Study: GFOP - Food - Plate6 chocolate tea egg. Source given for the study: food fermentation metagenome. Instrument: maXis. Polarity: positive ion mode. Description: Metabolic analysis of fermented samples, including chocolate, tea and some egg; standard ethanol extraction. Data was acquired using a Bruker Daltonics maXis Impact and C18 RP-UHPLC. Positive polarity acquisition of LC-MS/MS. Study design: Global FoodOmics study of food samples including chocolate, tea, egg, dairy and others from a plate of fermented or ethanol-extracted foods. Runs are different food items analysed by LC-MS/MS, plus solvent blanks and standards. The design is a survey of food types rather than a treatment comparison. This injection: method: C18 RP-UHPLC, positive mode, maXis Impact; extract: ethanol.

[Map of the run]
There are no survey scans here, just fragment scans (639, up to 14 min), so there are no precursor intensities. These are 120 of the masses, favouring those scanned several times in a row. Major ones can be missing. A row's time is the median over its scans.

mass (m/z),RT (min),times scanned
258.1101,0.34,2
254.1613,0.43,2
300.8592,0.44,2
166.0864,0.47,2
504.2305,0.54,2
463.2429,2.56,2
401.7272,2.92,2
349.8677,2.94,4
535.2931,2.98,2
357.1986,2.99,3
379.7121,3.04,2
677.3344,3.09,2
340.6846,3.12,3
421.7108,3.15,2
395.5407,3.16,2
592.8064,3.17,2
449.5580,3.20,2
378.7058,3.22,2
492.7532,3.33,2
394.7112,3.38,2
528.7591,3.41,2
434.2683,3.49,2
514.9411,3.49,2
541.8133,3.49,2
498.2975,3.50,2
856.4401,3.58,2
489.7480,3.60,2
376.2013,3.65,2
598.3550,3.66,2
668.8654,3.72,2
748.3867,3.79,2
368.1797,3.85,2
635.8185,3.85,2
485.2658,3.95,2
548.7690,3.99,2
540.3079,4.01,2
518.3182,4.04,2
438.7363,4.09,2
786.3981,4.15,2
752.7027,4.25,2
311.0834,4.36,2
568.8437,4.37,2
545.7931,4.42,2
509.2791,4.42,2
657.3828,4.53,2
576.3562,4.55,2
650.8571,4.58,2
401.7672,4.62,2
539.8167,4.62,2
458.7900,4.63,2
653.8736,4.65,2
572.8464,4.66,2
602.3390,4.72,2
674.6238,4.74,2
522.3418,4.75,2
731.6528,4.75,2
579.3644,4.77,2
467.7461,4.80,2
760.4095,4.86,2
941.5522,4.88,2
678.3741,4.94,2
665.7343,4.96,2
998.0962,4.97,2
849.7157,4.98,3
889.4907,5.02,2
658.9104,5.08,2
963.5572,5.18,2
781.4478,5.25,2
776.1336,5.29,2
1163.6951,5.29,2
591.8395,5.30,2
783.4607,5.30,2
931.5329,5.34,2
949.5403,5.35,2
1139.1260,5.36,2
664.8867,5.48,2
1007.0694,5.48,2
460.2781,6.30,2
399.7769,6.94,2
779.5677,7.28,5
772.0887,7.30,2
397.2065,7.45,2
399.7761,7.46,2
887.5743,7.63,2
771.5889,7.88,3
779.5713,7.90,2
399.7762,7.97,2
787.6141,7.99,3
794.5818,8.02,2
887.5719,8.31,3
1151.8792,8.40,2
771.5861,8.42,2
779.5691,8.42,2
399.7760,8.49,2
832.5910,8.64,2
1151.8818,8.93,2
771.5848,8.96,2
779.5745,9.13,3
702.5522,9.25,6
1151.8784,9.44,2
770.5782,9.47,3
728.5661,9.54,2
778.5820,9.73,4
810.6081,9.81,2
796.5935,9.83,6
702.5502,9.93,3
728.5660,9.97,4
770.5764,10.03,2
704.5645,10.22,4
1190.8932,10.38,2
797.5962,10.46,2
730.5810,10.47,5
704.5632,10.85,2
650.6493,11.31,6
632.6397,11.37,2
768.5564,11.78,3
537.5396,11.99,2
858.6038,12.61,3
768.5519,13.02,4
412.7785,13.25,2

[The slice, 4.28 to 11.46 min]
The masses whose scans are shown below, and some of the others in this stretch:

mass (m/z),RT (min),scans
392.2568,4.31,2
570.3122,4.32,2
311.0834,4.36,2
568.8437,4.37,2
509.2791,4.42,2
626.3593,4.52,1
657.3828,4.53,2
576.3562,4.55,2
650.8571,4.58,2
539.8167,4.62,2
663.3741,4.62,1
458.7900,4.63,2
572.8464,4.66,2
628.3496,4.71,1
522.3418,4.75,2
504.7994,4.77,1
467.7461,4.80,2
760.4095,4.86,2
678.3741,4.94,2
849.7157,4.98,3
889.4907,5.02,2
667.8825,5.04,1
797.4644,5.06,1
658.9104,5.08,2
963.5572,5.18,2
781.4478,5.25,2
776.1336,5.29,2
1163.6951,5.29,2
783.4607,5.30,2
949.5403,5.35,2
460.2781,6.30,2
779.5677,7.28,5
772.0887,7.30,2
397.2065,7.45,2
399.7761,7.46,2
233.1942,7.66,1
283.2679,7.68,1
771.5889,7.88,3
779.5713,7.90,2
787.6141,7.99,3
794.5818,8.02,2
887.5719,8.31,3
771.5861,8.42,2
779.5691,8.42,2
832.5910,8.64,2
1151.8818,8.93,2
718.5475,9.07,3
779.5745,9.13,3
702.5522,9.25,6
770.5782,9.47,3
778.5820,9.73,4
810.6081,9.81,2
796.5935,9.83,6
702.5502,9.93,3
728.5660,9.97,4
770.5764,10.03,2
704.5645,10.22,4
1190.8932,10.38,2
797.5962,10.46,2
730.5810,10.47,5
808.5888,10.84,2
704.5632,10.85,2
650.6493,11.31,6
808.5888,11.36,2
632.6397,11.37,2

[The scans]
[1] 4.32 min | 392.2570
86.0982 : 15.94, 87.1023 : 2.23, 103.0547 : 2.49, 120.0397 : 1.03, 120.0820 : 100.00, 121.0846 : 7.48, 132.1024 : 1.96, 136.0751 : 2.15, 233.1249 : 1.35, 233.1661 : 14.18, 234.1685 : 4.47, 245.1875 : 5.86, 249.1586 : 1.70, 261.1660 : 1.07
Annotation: [M+H]+ of C21H33N3O4; a weak lead is Phe-Ile-Leu, CCC(C)C(NC(=O)C(N)Cc1ccccc1)C(=O)NC(CC(C)C)C(=O)O or something close to it. Likely class: Polypeptides.
Assigned peaks:
  245.1875: C12H25N2O3+
  233.1661: C14H21N2O+
  120.0820: C8H10N+

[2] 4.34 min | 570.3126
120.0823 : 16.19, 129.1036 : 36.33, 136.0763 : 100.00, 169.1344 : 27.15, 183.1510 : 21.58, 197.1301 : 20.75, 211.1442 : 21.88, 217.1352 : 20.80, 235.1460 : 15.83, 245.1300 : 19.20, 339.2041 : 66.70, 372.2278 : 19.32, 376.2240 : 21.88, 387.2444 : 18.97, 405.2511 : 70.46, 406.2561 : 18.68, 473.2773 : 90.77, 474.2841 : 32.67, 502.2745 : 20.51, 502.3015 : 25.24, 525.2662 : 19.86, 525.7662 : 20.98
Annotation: Small ions: 129.1036 C6H13N2O+, 120.0823 C8H10N+. Possible markers: 120.0823 (phenylalanine immonium).

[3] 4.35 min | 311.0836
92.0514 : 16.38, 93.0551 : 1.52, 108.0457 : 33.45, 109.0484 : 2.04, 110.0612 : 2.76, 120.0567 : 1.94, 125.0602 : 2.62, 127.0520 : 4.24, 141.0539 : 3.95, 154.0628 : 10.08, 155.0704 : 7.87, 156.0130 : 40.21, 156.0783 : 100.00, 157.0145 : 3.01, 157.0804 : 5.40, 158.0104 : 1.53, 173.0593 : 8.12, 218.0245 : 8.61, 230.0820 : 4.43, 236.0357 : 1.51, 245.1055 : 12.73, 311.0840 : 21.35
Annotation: [M+H]+ of C12H14N4O4S, probably Sulfadimethoxine, COc1cc(NS(=O)(=O)c2ccc(N)cc2)nc(OC)n1. Likely class: Benzene and substituted derivatives.
Structure candidates for C12H14N4O4S [M+H]+, most likely first:
  Sulfadimethoxine, COc1cc(NS(=O)(=O)c2ccc(N)cc2)nc(OC)n1 (0.79)
  sulphamoprine, COc1cc(OC)nc(NS(=O)(=O)c2ccc(N)cc2)n1 (0.09)
  Sulfadoxine, COc1ncnc(NS(=O)(=O)c2ccc(N)cc2)c1OC (0.05)
  not listed (0.07)
Assigned peaks:
  311.0840: C12H15N4O4S+ precursor
  245.1055: C12H13N4O2+ loss of H2O2S
  218.0245: C6H8N3O4S+ (piece *S(=O)(=O)Nc1cc(OC)nc(OC)n1)
  156.0130: C6H6NO2S+ (piece *S(=O)(=O)c1ccc(N)cc1)
  155.0704: C8H11O3+
  154.0628: C8H10O3+•
  108.0457: C6H6NO+

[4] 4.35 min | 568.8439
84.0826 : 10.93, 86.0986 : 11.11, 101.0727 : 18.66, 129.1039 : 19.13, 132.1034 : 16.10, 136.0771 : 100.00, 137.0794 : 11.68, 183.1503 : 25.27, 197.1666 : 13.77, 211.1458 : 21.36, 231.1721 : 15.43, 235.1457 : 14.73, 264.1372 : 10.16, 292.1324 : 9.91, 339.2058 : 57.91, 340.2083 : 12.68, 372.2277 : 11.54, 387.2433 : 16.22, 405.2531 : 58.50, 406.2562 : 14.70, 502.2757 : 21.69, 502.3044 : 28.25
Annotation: Small ions: 136.0771 C8H10NO+, 132.1034 C6H14NO2+. Possible markers: 136.0771 (tyrosine immonium).

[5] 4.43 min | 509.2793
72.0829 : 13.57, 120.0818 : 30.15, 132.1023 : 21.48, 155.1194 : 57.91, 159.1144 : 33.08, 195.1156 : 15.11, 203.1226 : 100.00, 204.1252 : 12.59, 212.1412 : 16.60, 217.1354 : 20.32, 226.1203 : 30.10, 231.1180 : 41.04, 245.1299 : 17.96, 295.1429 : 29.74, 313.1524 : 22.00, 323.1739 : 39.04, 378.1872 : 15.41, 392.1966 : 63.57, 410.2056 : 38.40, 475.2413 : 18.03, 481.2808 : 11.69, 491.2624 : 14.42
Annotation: Small ions: 155.1194 C8H15N2O+, 120.0818 C8H10N+. Possible markers: 120.0818 (phenylalanine immonium).

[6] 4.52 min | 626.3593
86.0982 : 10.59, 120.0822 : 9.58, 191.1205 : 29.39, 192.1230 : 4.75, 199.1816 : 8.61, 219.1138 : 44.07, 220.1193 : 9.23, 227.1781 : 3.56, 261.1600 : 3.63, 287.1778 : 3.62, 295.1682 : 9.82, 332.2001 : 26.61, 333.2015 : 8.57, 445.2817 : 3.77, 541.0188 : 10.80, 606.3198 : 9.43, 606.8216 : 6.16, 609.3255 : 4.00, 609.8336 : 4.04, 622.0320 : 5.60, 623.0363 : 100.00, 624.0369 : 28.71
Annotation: Likely formula C33H47N5O7 ([M+H]+, ion C33H48N5O7+). Much of the strong signal is not assigned to this ion.

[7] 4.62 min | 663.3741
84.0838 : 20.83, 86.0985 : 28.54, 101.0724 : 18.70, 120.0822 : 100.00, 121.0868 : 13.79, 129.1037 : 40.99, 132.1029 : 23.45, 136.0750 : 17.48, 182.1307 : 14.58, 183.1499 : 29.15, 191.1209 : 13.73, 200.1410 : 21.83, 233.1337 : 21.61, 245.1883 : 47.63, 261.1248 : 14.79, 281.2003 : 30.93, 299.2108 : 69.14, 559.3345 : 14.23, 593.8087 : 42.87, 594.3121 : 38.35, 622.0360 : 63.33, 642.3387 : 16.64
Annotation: Small ions: 132.1029 C6H14NO2+, 129.1037 C6H13N2O+, 120.0822 C8H10N+, 101.0724 C4H9N2O+. Possible markers: 120.0822 (phenylalanine immonium).

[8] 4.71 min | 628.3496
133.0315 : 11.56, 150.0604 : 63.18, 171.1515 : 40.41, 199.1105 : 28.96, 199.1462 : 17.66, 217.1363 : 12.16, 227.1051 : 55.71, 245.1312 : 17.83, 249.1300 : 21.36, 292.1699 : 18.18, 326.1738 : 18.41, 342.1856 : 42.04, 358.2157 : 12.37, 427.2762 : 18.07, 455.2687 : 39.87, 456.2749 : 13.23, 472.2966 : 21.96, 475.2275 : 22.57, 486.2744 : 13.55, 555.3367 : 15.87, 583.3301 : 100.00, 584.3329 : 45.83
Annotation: Mass differences fit CH3NO to 583.3301.

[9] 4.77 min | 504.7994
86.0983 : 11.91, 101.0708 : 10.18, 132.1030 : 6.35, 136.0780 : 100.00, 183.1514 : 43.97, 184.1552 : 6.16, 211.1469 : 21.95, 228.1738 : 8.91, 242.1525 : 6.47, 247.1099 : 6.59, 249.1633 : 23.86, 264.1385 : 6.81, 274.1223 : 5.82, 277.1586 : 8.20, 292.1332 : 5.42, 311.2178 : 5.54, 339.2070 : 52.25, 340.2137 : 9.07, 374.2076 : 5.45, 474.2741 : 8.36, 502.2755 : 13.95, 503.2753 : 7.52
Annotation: Small ions: 132.1030 C6H14NO2+, 101.0708 C4H9N2O+.

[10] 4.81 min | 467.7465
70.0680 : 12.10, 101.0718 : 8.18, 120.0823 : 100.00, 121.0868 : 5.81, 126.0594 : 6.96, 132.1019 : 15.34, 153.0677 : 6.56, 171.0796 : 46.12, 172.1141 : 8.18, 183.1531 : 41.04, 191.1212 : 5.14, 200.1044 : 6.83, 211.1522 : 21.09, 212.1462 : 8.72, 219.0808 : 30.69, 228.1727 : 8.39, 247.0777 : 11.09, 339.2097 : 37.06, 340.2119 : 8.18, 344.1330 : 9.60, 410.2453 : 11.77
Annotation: Small ions: 120.0823 C8H10N+, 101.0718 C4H9N2O+. Possible markers: 120.0823 (phenylalanine immonium).

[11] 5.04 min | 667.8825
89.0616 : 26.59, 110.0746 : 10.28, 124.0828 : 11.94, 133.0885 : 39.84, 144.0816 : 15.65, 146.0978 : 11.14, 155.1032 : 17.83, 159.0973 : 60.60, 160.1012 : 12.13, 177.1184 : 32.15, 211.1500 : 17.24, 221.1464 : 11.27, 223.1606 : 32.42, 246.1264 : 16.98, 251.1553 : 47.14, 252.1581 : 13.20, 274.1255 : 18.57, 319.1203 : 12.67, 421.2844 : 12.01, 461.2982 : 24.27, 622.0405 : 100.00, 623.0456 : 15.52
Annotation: Small ions: 146.0978 C10H12N+, 144.0816 C10H10N+.

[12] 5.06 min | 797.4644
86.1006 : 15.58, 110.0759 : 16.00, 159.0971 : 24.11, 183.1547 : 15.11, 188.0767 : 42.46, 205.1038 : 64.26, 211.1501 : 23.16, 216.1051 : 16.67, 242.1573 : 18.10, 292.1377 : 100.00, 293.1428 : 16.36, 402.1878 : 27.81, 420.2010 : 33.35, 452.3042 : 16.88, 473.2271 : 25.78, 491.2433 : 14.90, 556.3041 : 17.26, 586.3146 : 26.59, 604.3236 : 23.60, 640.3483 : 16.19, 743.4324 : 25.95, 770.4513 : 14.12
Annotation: Mass differences fit HCN to 770.4513, 3 H2O to 743.4324.

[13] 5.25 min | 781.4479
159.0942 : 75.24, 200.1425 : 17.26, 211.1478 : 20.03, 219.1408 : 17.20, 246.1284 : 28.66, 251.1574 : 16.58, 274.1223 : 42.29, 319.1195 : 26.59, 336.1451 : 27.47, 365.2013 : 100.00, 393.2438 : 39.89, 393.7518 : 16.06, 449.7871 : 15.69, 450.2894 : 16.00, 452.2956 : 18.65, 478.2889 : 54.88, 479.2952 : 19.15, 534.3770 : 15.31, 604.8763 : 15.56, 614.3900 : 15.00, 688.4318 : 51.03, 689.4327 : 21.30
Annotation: Not annotated.

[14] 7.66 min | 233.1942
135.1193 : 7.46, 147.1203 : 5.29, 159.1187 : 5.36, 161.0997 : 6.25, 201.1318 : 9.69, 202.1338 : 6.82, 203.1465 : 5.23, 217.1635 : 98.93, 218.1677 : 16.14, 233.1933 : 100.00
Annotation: Candidate ion formulas, none certain: C13H29OS+ 0.19.

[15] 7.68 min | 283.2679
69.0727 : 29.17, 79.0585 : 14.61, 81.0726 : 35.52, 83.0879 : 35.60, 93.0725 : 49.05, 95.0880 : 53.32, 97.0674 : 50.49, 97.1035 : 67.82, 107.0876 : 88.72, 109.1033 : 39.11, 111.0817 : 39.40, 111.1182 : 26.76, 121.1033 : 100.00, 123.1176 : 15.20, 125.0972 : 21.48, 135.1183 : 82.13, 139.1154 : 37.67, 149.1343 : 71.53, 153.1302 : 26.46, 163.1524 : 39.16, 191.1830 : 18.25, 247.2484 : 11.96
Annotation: Mass differences fit 2 H2O to 247.2484.

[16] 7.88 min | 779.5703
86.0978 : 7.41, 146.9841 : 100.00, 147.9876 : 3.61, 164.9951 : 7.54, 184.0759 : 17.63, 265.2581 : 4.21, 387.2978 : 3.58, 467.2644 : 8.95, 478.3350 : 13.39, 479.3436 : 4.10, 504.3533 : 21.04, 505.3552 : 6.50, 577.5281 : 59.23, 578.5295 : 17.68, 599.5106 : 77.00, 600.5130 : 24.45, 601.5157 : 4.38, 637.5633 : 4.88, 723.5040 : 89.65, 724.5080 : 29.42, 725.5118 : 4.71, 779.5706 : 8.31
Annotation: Mass differences fit C6H12O6 to 599.5106. Small ions: 86.0978 C5H12N+.

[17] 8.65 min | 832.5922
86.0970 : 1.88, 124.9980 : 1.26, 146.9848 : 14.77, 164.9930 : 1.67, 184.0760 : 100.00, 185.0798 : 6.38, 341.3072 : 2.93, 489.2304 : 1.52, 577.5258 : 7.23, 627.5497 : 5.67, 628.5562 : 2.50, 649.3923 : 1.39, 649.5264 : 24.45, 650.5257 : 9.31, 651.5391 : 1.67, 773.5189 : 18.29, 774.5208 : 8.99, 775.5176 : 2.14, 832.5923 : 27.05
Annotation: Likely the lipid PC 40:7 (C48H82NO8P, [M+H]+).
Assigned peaks:
  832.5923: C48H83NO8P+ precursor
  773.5189: C45H74O8P+ loss of C3H9N
  184.0760: C12H10NO+
  146.9848: C4H4O4P+

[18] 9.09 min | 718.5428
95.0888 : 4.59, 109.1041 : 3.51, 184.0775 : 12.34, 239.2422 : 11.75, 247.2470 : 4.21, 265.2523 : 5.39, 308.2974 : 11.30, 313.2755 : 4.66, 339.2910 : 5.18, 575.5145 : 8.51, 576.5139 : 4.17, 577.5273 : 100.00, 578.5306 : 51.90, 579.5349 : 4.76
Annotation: Ion formula C39H77NO8P+; adduct and structure open.

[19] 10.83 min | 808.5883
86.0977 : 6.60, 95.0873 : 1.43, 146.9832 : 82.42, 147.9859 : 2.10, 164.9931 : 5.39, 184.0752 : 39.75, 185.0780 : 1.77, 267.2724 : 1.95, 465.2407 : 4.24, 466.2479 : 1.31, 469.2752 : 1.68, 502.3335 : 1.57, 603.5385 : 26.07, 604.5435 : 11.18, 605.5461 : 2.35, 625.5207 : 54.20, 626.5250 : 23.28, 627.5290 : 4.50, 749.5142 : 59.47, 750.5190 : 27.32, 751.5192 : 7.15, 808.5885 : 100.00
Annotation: Likely formula C44H84NO8P ([M+Na]+, ion C44H84NNaO8P+). Likely class: Glycerophospholipids.
Assigned peaks:
  808.5885: C44H84NNaO8P+ precursor
  749.5142: C41H75NaO8P+ loss of C3H9N
  465.2407: C23H39NaO6P+
  164.9931: C2H7NaO5P+
  146.9832: C2H5NaO4P+
  86.0977: C5H12N+

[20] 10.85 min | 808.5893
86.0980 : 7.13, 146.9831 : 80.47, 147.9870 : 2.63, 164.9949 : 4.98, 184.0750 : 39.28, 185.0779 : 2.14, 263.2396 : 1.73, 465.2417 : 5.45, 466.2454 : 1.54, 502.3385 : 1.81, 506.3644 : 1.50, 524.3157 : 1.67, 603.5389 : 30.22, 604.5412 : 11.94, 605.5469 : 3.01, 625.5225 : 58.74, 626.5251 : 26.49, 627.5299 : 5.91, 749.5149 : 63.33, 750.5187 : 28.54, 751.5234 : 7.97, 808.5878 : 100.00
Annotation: Likely formula C44H84NO8P ([M+Na]+, ion C44H84NNaO8P+). Likely class: Glycerophospholipids.
Assigned peaks:
  808.5878: C44H84NNaO8P+ precursor
  749.5149: C41H75NaO8P+ loss of C3H9N
  603.5389: C39H71O4+
  465.2417: C23H39NaO6P+
  146.9831: C2H5NaO4P+

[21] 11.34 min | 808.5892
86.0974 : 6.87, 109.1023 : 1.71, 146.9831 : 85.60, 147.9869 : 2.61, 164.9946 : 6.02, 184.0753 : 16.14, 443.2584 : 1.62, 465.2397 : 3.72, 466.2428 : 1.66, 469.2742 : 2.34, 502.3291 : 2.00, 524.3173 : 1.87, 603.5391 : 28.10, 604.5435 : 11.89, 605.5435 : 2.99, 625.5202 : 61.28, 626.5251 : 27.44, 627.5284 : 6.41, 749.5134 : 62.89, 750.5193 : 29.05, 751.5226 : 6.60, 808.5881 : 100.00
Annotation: Likely formula C44H84NO8P ([M+Na]+, ion C44H84NNaO8P+).
Assigned peaks:
  808.5881: C44H84NNaO8P+ precursor
  749.5134: C41H75NaO8P+ loss of C3H9N
  465.2397: C23H39NaO6P+
  184.0753: C12H10NO+
  146.9831: C2H5NaO4P+
  86.0974: C5H12N+

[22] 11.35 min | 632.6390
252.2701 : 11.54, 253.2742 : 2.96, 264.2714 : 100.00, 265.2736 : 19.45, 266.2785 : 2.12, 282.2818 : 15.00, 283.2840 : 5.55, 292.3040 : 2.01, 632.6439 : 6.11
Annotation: Ion formula probably C42H82NO2+. Another ion of the same compound would help confirm this. Much of the strong signal is not assigned to this ion.

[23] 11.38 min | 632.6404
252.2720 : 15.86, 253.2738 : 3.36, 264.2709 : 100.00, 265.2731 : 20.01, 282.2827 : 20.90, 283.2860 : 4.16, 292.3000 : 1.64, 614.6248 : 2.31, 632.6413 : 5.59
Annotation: Likely the lipid Cer 42:1;O2 (C42H83NO3, [M+H-H2O]+).
Assigned peaks:
  632.6413: C42H82NO2+ precursor
  264.2709: C18H34N+

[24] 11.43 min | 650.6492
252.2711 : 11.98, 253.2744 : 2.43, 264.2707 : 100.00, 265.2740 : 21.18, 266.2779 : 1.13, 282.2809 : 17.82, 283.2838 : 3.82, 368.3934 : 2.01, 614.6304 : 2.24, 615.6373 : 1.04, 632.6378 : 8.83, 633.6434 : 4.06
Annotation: Comes out with scan 23, and the two masses fit one molecule, C42H83NO3, as [M+H-H2O]+ there and [M+H]+ here. ceramide; Cer 18:1;O2/24:0; C42H83NO3; [M+H]+.
Assigned peaks:
  632.6378: C42H82NO2+ loss of H2O
  282.2809: C18H36NO+
  264.2707: C18H34N+
  252.2711: C17H34N+

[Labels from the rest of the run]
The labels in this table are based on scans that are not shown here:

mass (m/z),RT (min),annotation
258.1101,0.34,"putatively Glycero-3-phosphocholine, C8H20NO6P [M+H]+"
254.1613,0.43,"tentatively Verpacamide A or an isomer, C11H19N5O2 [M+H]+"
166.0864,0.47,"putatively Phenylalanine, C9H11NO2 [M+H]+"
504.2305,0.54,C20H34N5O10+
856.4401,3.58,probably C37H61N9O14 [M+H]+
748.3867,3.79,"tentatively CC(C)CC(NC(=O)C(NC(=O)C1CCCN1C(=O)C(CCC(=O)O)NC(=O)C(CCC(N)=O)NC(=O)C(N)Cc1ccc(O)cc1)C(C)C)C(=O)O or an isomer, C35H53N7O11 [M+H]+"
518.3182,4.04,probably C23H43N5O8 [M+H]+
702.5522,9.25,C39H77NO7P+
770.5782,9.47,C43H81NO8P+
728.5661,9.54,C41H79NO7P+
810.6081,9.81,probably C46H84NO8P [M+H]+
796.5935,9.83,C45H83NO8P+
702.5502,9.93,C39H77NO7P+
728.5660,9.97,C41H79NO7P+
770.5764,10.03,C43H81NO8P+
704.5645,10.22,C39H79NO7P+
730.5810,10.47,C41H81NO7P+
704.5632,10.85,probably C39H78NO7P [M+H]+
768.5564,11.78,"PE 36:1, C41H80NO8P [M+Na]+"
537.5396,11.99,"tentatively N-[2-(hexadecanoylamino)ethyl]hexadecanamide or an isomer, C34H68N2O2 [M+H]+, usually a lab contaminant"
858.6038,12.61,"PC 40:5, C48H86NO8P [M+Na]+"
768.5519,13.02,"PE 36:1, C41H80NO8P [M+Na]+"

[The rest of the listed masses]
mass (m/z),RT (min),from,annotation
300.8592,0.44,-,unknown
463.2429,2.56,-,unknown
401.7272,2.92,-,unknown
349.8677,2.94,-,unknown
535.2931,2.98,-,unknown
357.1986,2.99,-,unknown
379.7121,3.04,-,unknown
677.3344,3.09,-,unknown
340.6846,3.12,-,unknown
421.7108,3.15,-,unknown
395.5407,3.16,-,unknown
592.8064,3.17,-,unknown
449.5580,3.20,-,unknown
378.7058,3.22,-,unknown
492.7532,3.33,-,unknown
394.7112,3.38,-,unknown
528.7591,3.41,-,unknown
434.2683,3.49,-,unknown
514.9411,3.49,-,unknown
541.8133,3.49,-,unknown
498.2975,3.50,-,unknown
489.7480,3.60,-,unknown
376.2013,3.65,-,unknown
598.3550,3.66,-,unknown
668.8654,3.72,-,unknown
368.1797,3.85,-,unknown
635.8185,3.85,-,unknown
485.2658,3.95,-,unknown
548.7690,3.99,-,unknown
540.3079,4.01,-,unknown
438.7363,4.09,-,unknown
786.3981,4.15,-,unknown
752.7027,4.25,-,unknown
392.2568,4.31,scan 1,"tentatively Phe-Ile-Leu or an isomer, C21H33N3O4 [M+H]+"
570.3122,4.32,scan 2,unknown
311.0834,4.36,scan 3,"likely Sulfadimethoxine, C12H14N4O4S [M+H]+, often an added standard"
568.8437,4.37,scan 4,unknown
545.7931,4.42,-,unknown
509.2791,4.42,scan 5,unknown
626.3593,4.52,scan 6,probably C33H47N5O7 [M+H]+ (the spectrum may be mixed)
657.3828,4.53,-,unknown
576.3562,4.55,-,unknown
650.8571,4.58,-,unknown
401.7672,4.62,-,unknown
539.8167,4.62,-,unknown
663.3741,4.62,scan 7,unknown
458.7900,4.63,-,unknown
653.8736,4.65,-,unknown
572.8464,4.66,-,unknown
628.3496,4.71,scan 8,unknown
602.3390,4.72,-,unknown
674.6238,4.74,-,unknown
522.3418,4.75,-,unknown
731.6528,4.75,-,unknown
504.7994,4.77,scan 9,unknown
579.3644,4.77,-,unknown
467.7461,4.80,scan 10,unknown
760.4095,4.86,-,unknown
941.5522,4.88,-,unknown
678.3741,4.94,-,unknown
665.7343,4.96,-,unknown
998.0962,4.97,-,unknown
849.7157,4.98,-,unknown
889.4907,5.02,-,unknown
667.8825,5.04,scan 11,unknown
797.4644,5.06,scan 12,unknown
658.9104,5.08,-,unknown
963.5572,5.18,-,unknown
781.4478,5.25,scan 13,unknown
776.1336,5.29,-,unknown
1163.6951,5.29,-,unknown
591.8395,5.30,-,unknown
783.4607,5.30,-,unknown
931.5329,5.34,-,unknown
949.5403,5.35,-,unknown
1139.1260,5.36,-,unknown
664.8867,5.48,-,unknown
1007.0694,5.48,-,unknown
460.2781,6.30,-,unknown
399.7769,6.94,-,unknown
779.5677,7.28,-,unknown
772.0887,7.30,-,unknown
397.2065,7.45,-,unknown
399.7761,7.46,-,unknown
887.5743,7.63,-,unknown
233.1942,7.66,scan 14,unknown
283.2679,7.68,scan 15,unknown
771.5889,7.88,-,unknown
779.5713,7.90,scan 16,unknown
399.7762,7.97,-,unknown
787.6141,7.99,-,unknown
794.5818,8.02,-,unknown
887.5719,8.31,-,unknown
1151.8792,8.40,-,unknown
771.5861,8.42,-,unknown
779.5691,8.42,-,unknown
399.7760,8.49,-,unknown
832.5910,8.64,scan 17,"likely PC 40:7, C48H82NO8P [M+H]+"
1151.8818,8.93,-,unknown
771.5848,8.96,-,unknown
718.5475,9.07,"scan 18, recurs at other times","probably C39H77NO8P+ (perhaps background, or a peak's tail)"
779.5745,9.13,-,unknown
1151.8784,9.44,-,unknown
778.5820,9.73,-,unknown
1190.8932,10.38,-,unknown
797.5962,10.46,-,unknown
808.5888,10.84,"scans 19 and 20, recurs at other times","probably C44H84NO8P [M+Na]+ (perhaps background, or a peak's tail)"
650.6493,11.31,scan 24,"Cer 18:1;O2/24:0, C42H83NO3 [M+H]+"
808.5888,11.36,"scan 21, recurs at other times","probably C44H84NO8P [M+Na]+ (perhaps background, or a peak's tail)"
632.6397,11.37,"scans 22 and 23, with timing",probably [M+H-H2O]+ of the molecule that gives 650.6493 (Cer 18:1;O2/24:0)
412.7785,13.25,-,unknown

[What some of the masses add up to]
- At 11.31 min, 2 masses probably come from one molecule, Cer 18:1;O2/24:0 (C42H83NO3): 650.6493 [M+H]+ and 632.6397 [M+H-H2O]+.